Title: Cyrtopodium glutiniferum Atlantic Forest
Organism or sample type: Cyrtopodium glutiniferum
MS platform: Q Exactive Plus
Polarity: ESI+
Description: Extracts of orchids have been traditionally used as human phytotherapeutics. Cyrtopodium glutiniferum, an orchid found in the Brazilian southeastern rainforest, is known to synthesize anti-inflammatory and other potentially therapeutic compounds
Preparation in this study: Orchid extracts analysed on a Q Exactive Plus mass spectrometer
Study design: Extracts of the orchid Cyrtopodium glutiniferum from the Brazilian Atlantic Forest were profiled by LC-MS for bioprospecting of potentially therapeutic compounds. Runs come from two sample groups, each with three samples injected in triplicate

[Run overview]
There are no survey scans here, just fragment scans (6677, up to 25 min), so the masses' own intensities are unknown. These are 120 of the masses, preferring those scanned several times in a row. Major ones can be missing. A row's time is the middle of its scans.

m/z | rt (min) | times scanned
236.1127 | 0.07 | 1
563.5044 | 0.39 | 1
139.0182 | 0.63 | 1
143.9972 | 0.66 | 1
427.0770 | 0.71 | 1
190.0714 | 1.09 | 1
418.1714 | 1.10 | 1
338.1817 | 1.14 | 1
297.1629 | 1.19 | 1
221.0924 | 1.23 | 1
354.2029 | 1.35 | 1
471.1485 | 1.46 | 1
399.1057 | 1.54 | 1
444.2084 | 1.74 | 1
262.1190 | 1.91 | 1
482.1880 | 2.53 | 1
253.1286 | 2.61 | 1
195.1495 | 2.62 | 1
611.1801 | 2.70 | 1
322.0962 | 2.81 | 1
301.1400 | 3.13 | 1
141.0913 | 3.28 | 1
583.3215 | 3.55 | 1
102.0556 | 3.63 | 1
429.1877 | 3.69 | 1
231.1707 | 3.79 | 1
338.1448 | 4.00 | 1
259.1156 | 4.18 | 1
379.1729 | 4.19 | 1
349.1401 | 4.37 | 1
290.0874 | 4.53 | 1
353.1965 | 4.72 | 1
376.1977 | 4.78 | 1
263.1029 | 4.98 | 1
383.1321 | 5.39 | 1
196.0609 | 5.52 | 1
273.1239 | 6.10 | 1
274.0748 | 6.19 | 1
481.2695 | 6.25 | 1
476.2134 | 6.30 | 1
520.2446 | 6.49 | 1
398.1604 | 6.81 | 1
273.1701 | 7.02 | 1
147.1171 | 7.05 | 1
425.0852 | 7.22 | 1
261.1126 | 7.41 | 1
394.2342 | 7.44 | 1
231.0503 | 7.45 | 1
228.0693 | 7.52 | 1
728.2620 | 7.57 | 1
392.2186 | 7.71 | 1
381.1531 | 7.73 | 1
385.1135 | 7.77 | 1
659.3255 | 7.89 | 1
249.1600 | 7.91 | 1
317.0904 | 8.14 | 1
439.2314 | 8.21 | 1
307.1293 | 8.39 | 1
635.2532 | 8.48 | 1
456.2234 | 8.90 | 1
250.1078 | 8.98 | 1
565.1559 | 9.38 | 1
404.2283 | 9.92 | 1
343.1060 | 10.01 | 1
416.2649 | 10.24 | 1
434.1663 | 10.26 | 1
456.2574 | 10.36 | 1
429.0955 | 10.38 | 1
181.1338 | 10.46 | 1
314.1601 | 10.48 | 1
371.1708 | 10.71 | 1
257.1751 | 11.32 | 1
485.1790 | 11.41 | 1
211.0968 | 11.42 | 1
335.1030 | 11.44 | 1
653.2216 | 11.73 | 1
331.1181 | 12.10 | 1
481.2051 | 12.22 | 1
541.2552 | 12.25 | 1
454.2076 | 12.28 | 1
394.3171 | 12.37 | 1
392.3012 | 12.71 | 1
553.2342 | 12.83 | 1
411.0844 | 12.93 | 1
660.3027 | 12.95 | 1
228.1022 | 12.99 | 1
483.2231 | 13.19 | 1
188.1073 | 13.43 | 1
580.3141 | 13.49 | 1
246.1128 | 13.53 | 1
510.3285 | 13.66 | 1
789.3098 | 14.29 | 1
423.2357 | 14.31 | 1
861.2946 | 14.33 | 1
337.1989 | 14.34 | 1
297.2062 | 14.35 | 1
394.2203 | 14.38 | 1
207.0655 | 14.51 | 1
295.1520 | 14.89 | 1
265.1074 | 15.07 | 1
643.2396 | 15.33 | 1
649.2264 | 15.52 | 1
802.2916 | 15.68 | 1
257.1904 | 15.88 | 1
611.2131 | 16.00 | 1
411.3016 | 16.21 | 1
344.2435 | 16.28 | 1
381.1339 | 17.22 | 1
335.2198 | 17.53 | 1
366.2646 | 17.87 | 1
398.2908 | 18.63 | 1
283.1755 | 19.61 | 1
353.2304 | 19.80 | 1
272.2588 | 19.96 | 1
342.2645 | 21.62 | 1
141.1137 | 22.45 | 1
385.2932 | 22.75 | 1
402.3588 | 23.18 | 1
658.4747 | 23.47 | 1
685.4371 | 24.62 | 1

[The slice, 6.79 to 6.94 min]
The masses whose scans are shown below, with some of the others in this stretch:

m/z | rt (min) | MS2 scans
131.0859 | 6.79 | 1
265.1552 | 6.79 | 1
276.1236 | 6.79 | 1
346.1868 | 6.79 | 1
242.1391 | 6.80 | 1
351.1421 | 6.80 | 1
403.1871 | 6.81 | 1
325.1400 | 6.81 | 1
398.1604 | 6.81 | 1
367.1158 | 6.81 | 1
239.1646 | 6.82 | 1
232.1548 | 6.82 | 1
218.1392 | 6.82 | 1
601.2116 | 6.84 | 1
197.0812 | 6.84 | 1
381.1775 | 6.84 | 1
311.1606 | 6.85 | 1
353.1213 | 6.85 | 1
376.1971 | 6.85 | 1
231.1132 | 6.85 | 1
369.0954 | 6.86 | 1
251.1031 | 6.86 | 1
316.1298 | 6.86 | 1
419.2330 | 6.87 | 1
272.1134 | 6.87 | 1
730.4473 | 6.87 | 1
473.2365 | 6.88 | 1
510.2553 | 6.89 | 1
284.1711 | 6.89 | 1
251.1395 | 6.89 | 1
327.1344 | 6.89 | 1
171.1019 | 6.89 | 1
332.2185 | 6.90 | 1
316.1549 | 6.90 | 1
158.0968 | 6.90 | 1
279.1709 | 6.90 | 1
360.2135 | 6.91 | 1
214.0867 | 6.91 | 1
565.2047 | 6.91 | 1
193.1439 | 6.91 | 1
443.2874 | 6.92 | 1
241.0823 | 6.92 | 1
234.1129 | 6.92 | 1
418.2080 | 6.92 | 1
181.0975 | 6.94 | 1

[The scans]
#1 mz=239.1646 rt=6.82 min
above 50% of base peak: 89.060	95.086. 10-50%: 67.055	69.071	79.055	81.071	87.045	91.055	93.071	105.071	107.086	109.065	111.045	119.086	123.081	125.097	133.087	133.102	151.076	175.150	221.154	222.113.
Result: The ion is C14H23O3+.
Fragment ions: 67.055: C5H7+ loss of C9H16O3 | 69.071: C5H9+ loss of C9H14O3 | 79.055: C6H7+ loss of C8H16O3 | 81.071: C6H9+ loss of C8H14O3 | 87.045: C4H7O2+ loss of C10H16O | 91.055: C7H7+ loss of C7H16O3 | 93.071: C7H9+ loss of C7H14O3 | 95.086: C7H11+ loss of C7H12O3 | 105.071: C8H9+ loss of C6H14O3 | 107.086: C8H11+ loss of C6H12O3 | 109.065: C7H9O+ loss of C7H14O2 | 111.045: C6H7O2+ loss of C8H16O | 119.086: C9H11+ loss of C5H12O3 | 123.081: C8H11O+ loss of C6H12O2 | 125.097: C8H13O+ loss of C6H10O2 | 133.102: C10H13+ loss of C4H10O3 | 151.076: C9H11O2+ loss of C5H12O | 175.150: C13H19+ loss of CH2O2 + H2O | 221.154: C14H21O2+ loss of H2O

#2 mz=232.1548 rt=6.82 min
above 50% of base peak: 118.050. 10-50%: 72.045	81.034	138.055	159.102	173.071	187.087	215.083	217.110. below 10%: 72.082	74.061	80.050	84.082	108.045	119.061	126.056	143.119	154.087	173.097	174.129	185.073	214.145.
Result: The ion is C11H22NO4+.
Fragment ions: 72.045: C3H6NO+ loss of C8H16O3 | 72.082: C4H10N+ loss of C7H12O4 | 74.061: C3H8NO+ loss of C8H14O3 | 80.050: C5H6N+ | 81.034: C5H5O+ | 84.082: C5H10N+ loss of C6H12O4 | 108.045: C6H6NO+ | 118.050: C4H8NO3+ loss of C7H14O | 126.056: C6H8NO2+ | 154.087: C8H12NO2+ | 159.102: C8H15O3+ loss of C3H7NO | 214.145: C11H20NO3+ loss of H2O

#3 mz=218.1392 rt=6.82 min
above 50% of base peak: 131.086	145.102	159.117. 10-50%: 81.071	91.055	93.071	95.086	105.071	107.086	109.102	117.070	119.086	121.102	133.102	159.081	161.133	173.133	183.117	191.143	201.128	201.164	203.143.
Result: By mass alone: 109.102 C8H13+, 95.086 C7H11+, 81.071 C6H9+. No confident formula. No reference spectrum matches.

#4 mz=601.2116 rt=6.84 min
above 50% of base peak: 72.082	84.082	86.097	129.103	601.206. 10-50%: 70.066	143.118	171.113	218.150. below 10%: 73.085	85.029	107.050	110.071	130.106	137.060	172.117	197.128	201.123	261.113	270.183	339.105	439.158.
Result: By mass alone: 143.118 C7H15N2O+, 129.103 C6H13N2O+, 107.050 C7H7O+, 86.097 C5H12N+, 85.029 C4H5O2+, 84.082 C5H10N+, 72.082 C4H10N+. Often a marker: 86.097 (leucine or isoleucine immonium), 84.082 (lysine or pipecolate immonium); isomers are possible. No confident formula. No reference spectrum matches.

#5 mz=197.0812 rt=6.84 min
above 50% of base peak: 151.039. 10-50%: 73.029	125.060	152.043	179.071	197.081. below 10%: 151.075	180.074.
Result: Tentatively beta-Hydroxypropiovanillone, COc1cc(C(=O)CCO)ccc1O or a related isomer (C10H12O4, [M+H]+). Class: Organooxygen compounds.
Fragment ions: 73.029: C3H5O2+ loss of C7H8O2 | 125.060: C7H9O2+ loss of C3H4O2 | 151.039: C8H7O3+ loss of C2H6O | 179.071: C10H11O3+ loss of H2O | 197.081: C10H13O4+ (precursor)
Possible structures for C10H12O4 [M+H]+ (probability): beta-Hydroxypropiovanillone, COc1cc(C(=O)CCO)ccc1O, p=0.34 | 3-hydroxy-1-(3-hydroxy-4-methoxyphenyl)propan-1-one, COc1ccc(C(=O)CCO)cc1O, p=0.03 | something else, p=0.63

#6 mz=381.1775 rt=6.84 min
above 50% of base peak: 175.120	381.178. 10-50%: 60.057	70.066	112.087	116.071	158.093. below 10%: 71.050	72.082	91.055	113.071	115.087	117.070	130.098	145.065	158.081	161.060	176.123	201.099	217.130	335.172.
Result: Ion C17H25N4O6+, likely [M+H]+ of C17H24N4O6; structure open. Class: Carboxylic acids and derivatives.
Fragment ions: 70.066: C4H8N+ | 72.082: C4H10N+ | 91.055: C7H7+ | 112.087: C5H10N3+ | 115.087: C5H11N2O+ | 116.071: C5H10NO2+ | 117.070: C9H9+ | 130.098: C5H12N3O+ | 158.093: C6H12N3O2+ | 161.060: C10H9O2+ | 175.120: C6H15N4O2+ | 201.099: C7H13N4O3+ loss of C10H12O3 | 381.178: C17H25N4O6+ (precursor)
Possible structures for C17H24N4O6 [M+H]+ (probability): N=C(N)NCCCC(NC(=O)CC(O)(Cc1ccccc1)C(=O)O)C(=O)O (in silico), p=0.14 | something else, p=0.86

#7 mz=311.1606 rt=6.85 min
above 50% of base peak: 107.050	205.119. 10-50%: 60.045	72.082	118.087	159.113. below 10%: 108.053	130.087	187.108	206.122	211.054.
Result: Ion C15H23N2O5+, likely [M+H]+ of C15H22N2O5; structure open. Class: Carboxylic acids and derivatives.
Fragment ions: 60.045: C2H6NO+ | 72.082: C4H10N+ | 107.050: C7H7O+ | 118.087: C5H12NO2+ loss of C10H11NO3 | 130.087: C6H12NO2+ loss of C9H11NO3 | 159.113: C7H15N2O2+ loss of C8H8O3 | 187.108: C8H15N2O3+ loss of C7H8O2 | 205.119: C8H17N2O4+ loss of C7H6O

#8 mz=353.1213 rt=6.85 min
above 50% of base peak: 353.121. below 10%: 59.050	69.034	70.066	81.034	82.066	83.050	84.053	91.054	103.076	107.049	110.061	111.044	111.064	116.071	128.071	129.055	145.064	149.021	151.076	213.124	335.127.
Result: By mass alone: 129.055 C6H9O3+, 116.071 C5H10NO2+, 111.044 C6H7O2+, 110.061 C6H8NO+, 107.049 C7H7O+, 103.076 C5H11O2+, 91.054 C7H7+, 83.050 C5H7O+, 82.066 C5H8N+, 81.034 C5H5O+, 70.066 C4H8N+, 69.034 C4H5O+, 59.050 C3H7O+. Often a marker: 91.054 (benzyl or tropylium), 70.066 (proline immonium); isomers are possible. No confident formula. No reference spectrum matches.

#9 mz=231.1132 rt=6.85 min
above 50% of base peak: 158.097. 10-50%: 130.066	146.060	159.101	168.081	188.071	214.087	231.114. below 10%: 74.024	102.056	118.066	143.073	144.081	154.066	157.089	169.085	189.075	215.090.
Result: C13H14N2O2, seen as [M+H]+. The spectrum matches Tetrahydroharman-3-carboxylic acid, c1cccc2c3c([nH]c12)C(C)NC(C(=O)O)C3 (MSI level 2). Class: Alkaloids and derivatives > Harmala alkaloids.
Fragment ions: 74.024: C2H4NO2+ loss of C11H11N | 102.056: C4H8NO2+ loss of C9H7N | 118.066: C8H8N+ loss of C5H7NO2 | 130.066: C9H8N+ indolylmethyl (quinolinium) | 144.081: C10H10N+ loss of C3H5NO2 | 146.060: C9H8NO+ loss of C4H7NO | 154.066: C11H8N+ loss of C2H7NO2 | 158.097: C11H12N+ loss of C2H3NO2 | 168.081: C12H10N+ loss of CH5NO2 | 188.071: C11H10NO2+ loss of C2H5N | 214.087: C13H12NO2+ loss of NH3 | 231.114: C13H15N2O2+ (precursor)

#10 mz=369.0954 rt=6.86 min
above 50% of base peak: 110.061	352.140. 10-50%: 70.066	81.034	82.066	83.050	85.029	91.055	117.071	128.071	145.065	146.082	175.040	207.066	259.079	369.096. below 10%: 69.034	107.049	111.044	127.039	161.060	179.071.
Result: Likely metal adduct ion.

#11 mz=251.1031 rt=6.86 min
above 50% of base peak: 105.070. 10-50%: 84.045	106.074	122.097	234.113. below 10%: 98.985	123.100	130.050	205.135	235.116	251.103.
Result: Best ion formula, uncertain: C12H15N2O4+.
Fragment ions: 84.045: C4H6NO+ loss of C8H9NO3 | 105.070: C8H9+ loss of C4H6N2O4 | 122.097: C8H12N+ loss of C4H3NO4 | 130.050: C5H8NO3+ loss of C7H7NO | 251.103: C12H15N2O4+ (precursor)

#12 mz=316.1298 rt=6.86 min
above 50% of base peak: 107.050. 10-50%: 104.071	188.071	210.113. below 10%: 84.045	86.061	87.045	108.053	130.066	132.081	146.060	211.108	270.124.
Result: The ion is C16H18N3O4+. Class: Carboxylic acids and derivatives.
Fragment ions: 84.045: C4H6NO+ | 87.045: C4H7O2+ | 104.071: C4H10NO2+ | 107.050: C7H7O+ | 130.066: C9H8N+ loss of C7H10N2O4 | 188.071: C11H10NO2+ loss of C5H8N2O2 | 270.124: C15H16N3O2+ loss of CH2O2

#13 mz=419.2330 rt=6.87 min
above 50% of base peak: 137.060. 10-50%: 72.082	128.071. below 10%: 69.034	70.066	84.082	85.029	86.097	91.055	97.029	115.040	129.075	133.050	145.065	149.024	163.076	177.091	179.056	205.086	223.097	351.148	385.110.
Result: By mass alone: 145.065 C10H9O+, 133.050 C5H9O4+, 128.071 C6H10NO2+, 115.040 C5H7O3+, 97.029 C5H5O2+, 91.055 C7H7+, 86.097 C5H12N+, 85.029 C4H5O2+, 84.082 C5H10N+, 72.082 C4H10N+. Formula candidates: C18H35N4O5S+ 0.10. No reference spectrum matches.

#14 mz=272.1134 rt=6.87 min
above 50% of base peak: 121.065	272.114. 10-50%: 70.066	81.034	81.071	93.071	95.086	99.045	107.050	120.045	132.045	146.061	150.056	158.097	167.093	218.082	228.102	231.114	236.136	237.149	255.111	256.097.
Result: Ion C12H18NO6+, likely [M+H]+ of C12H17NO6; structure open.
Fragment ions: 70.066: C4H8N+ | 81.034: C5H5O+ loss of C7H13NO5 | 81.071: C6H9+ loss of C6H9NO6 | 93.071: C7H9+ loss of C5H9NO6 | 95.086: C7H11+ loss of C5H7NO6 | 99.045: C5H7O2+ loss of C7H11NO4 | 107.050: C7H7O+ loss of C5H11NO5 | 120.045: C7H6NO+ loss of C5H12O5 | 121.065: C8H9O+ loss of C4H9NO5 | 132.045: C8H6NO+ | 146.061: C9H8NO+ | 150.056: C8H8NO2+ loss of C4H10O4 | 158.097: C11H12N+ | 167.093: C6H15O5+ loss of C6H3NO | 218.082: C12H12NO3+ loss of 3 H2O | 255.111: C12H17NO5+• | 272.114: C12H18NO6+ (precursor)
Possible structures for C12H17NO6 [M+H]+ (probability): O=C(O)c1ccccc1NCC(O)C(O)C(O)CO, p=0.12 | O=C(O)c1ccc(NCC(O)C(O)C(O)CO)cc1 (in silico), p=0.04 | something else, p=0.84

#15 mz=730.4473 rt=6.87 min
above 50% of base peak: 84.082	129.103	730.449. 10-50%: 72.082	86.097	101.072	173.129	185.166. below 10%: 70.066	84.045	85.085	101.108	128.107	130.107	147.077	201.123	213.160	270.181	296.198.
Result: The ion is C32H60N9O10+. Class: Carboxylic acids and derivatives.
Fragment ions: 70.066: C4H8N+ | 72.082: C4H10N+ | 84.045: C4H6NO+ | 84.082: C5H10N+ | 86.097: C5H12N+ | 101.072: C4H9N2O+ | 128.107: C7H14NO+ | 129.103: C6H13N2O+ | 147.077: C5H11N2O3+ | 173.129: C8H17N2O2+ | 185.166: C10H21N2O+ | 296.198: C15H26N3O3+ | 730.449: C32H60N9O10+ (precursor)

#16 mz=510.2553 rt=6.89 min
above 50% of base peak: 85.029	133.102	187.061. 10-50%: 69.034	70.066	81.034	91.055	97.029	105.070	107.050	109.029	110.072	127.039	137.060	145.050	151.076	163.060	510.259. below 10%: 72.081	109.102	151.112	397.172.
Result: The ion is C22H40NO12+.
Fragment ions: 69.034: C4H5O+ | 81.034: C5H5O+ | 85.029: C4H5O2+ | 91.055: C7H7+ | 97.029: C5H5O2+ | 105.070: C8H9+ | 107.050: C7H7O+ | 109.029: C6H5O2+ | 109.102: C8H13+ | 127.039: C6H7O3+ | 133.102: C10H13+ | 137.060: C8H9O2+ | 145.050: C6H9O4+ | 151.076: C9H11O2+ | 151.112: C10H15O+ | 163.060: C6H11O5+ | 187.061: C8H11O5+ | 397.172: C16H29O11+ loss of C6H11NO | 510.259: C22H40NO12+ (precursor)

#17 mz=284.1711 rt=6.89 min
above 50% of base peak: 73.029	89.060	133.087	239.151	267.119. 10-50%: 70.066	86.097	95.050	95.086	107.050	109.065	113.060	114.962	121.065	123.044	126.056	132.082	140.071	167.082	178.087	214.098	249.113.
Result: Best ion formula, uncertain: C11H26NO7+.
Fragment ions: 70.066: C4H8N+ | 73.029: C3H5O2+ | 86.097: C5H12N+ loss of C6H14O7 | 89.060: C4H9O2+ loss of C7H17NO5 | 95.050: C6H7O+ | 95.086: C7H11+ | 107.050: C7H7O+ | 109.065: C7H9O+ | 113.060: C6H9O2+ | 121.065: C8H9O+ | 123.044: C7H7O2+ | 126.056: C6H8NO2+ | 132.082: C9H10N+ | 133.087: C6H13O3+ loss of C5H13NO4 | 140.071: C7H10NO2+ | 239.151: C10H23O6+ loss of CH3NO

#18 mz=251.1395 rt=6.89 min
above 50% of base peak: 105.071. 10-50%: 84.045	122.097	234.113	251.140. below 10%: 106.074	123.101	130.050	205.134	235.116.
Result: Ion C13H19N2O3+, likely [M+H]+ of C13H18N2O3; structure open. Class: Carboxylic acids and derivatives.
Fragment ions: 84.045: C4H6NO+ loss of C9H13NO2 | 105.071: C8H9+ loss of C5H10N2O3 | 122.097: C8H12N+ loss of C5H7NO3 | 130.050: C5H8NO3+ loss of C8H11N | 205.134: C12H17N2O+ loss of CH2O2 | 234.113: C13H16NO3+ loss of NH3 | 251.140: C13H19N2O3+ (precursor)
Possible structures for C13H18N2O3 [M+H]+ (probability): 2-amino-5-oxo-5-(2-phenylethylamino)pentanoic acid, NC(CCC(=O)NCCc1ccccc1)C(=O)O (in silico), p=0.23 | something else, p=0.77

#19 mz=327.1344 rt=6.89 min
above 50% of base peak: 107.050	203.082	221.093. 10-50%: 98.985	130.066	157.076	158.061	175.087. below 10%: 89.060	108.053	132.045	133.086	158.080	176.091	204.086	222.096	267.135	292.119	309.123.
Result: Ion C18H19N2O4+, likely [M+H]+ of C18H18N2O4; structure open.
Fragment ions: 107.050: C7H7O+ | 130.066: C9H8N+ loss of C9H11NO4 | 132.045: C8H6NO+ loss of C10H13NO3 | 157.076: C10H9N2+ loss of C8H10O4 | 158.061: C10H8NO+ loss of C8H11NO3 | 175.087: C10H11N2O+ loss of C8H8O3 | 203.082: C11H11N2O2+ loss of C7H8O2 | 221.093: C11H13N2O3+ loss of C7H6O

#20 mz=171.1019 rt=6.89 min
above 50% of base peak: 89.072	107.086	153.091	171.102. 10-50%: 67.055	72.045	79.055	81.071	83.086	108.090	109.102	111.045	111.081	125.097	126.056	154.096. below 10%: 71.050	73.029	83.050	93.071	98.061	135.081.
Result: Ion C9H15O3+, likely [M+H]+ of C9H14O3; structure open.
Fragment ions: 67.055: C5H7+ loss of C4H8O3 | 71.050: C4H7O+ loss of C5H8O2 | 73.029: C3H5O2+ loss of C6H10O | 79.055: C6H7+ loss of C3H8O3 | 81.071: C6H9+ loss of C3H6O3 | 83.050: C5H7O+ loss of C4H8O2 | 83.086: C6H11+ loss of C3H4O3 | 93.071: C7H9+ loss of C2H6O3 | 107.086: C8H11+ loss of CH2O2 + H2O | 109.102: C8H13+ loss of CH2O3 | 111.045: C6H7O2+ loss of C3H8O | 111.081: C7H11O+ loss of C2H4O2 | 125.097: C8H13O+ loss of CH2O2 | 135.081: C9H11O+ loss of 2 H2O | 153.091: C9H13O2+ loss of H2O | 171.102: C9H15O3+ (precursor)

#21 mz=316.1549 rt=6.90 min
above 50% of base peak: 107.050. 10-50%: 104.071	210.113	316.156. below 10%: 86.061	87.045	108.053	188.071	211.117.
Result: Ion C18H22NO4+, likely [M+H]+ of C18H21NO4; structure open.
Fragment ions: 86.061: C4H8NO+ | 87.045: C4H7O2+ | 104.071: C4H10NO2+ | 107.050: C7H7O+ | 210.113: C11H16NO3+ loss of C7H6O | 316.156: C18H22NO4+ (precursor)

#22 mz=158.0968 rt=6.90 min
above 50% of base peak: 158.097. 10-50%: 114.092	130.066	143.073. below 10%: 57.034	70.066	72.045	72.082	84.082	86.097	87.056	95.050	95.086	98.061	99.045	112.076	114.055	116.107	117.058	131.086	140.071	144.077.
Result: The ion is C11H12N+. Possibly formed in the source.

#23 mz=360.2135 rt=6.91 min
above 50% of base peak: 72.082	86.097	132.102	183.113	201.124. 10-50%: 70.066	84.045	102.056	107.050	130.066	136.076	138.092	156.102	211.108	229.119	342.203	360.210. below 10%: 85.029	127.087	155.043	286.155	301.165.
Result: Tentatively Glu-Val-Leu, CC(C)CC(NC(=O)C(NC(=O)C(N)CCC(=O)O)C(C)C)C(=O)O or a related isomer (C16H29N3O6, [M+H]+).
Fragment ions: 70.066: C4H8N+ | 72.082: C4H10N+ | 84.045: C4H6NO+ | 85.029: C4H5O2+ | 86.097: C5H12N+ | 102.056: C4H8NO2+ | 107.050: C7H7O+ | 127.087: C6H11N2O+ | 130.066: C9H8N+ | 132.102: C6H14NO2+ | 136.076: C8H10NO+ | 138.092: C8H12NO+ | 156.102: C8H14NO2+ | 183.113: C9H15N2O2+ loss of C7H15NO4 | 201.124: C9H17N2O3+ loss of C7H13NO3 | 211.108: C10H15N2O3+ loss of C6H15NO3 | 229.119: C10H17N2O4+ loss of C6H13NO2 | 342.203: C16H28N3O5+ loss of H2O
Possible structures for C16H29N3O6 [M+H]+ (probability): Glu-Val-Leu, CC(C)CC(NC(=O)C(NC(=O)C(N)CCC(=O)O)C(C)C)C(=O)O, p=0.30 | Glu-Val-Ile, CCC(C)C(NC(=O)C(NC(=O)C(N)CCC(=O)O)C(C)C)C(=O)O, p=0.05 | something else, p=0.65

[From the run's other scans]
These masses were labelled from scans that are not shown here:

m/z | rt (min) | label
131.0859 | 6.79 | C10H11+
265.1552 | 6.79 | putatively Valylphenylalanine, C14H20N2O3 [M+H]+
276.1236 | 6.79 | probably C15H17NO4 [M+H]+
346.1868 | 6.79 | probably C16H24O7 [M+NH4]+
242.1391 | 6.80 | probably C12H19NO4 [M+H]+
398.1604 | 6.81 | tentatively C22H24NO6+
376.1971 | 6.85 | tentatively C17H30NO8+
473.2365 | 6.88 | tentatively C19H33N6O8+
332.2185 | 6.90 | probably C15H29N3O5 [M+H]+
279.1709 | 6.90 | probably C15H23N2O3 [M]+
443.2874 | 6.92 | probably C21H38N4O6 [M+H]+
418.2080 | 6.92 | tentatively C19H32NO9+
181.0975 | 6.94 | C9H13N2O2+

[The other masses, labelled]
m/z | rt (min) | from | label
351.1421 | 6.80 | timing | probably [M+Na]+ of the molecule that gives 346.1868 (C16H24O7)
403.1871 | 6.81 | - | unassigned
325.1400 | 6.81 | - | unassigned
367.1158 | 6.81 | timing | probably [M+K]+ of the molecule that gives 346.1868 (C16H24O7)
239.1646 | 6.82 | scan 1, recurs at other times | C14H23O3+ (perhaps background, or a peak's tail)
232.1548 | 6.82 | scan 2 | C11H22NO4+
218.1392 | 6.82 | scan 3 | unassigned
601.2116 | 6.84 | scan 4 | unassigned
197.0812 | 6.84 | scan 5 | tentatively beta-Hydroxypropiovanillone or an isomer, C10H12O4 [M+H]+
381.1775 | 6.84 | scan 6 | probably C17H24N4O6 [M+H]+
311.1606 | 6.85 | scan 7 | probably C15H22N2O5 [M+H]+
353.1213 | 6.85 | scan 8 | unassigned
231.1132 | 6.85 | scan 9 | putatively Tetrahydroharman-3-carboxylic acid, C13H14N2O2 [M+H]+
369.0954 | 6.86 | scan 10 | probably a metal adduct ion
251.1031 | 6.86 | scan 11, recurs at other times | tentatively C12H15N2O4+ (perhaps background, or a peak's tail)
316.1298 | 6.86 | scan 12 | C16H18N3O4+
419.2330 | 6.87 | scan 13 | unassigned
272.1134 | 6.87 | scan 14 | probably C12H17NO6 [M+H]+
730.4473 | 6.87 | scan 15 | C32H60N9O10+
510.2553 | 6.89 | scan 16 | C22H40NO12+
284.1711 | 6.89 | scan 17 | tentatively C11H26NO7+
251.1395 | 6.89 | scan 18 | probably C13H18N2O3 [M+H]+
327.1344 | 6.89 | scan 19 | probably C18H18N2O4 [M+H]+
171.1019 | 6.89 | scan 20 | probably C9H14O3 [M+H]+
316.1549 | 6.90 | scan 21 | probably C18H21NO4 [M+H]+
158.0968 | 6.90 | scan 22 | probably C11H12N+
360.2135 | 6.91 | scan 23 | tentatively Glu-Val-Leu or an isomer, C16H29N3O6 [M+H]+
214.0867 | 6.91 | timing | probably [M+H-NH3]+ of the molecule that gives 231.1132 (putatively Tetrahydroharman-3-carboxylic acid)
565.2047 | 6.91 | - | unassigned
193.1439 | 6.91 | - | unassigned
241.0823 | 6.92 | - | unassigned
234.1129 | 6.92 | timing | probably [M+H-NH3]+ of the molecule that gives 251.1395 (C13H18N2O3)

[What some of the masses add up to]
- At 6.79 min, 3 masses probably come from one molecule, C16H24O7: 346.1868 [M+NH4]+, 351.1421 [M+Na]+ and 367.1158 [M+K]+.
- At 6.85 min, 2 masses probably come from one molecule, putatively Tetrahydroharman-3-carboxylic acid (C13H14N2O2): 231.1132 [M+H]+ and 214.0867 [M+H-NH3]+.
- At 6.89 min, 2 masses probably come from one molecule, C13H18N2O3: 251.1395 [M+H]+ and 234.1129 [M+H-NH3]+.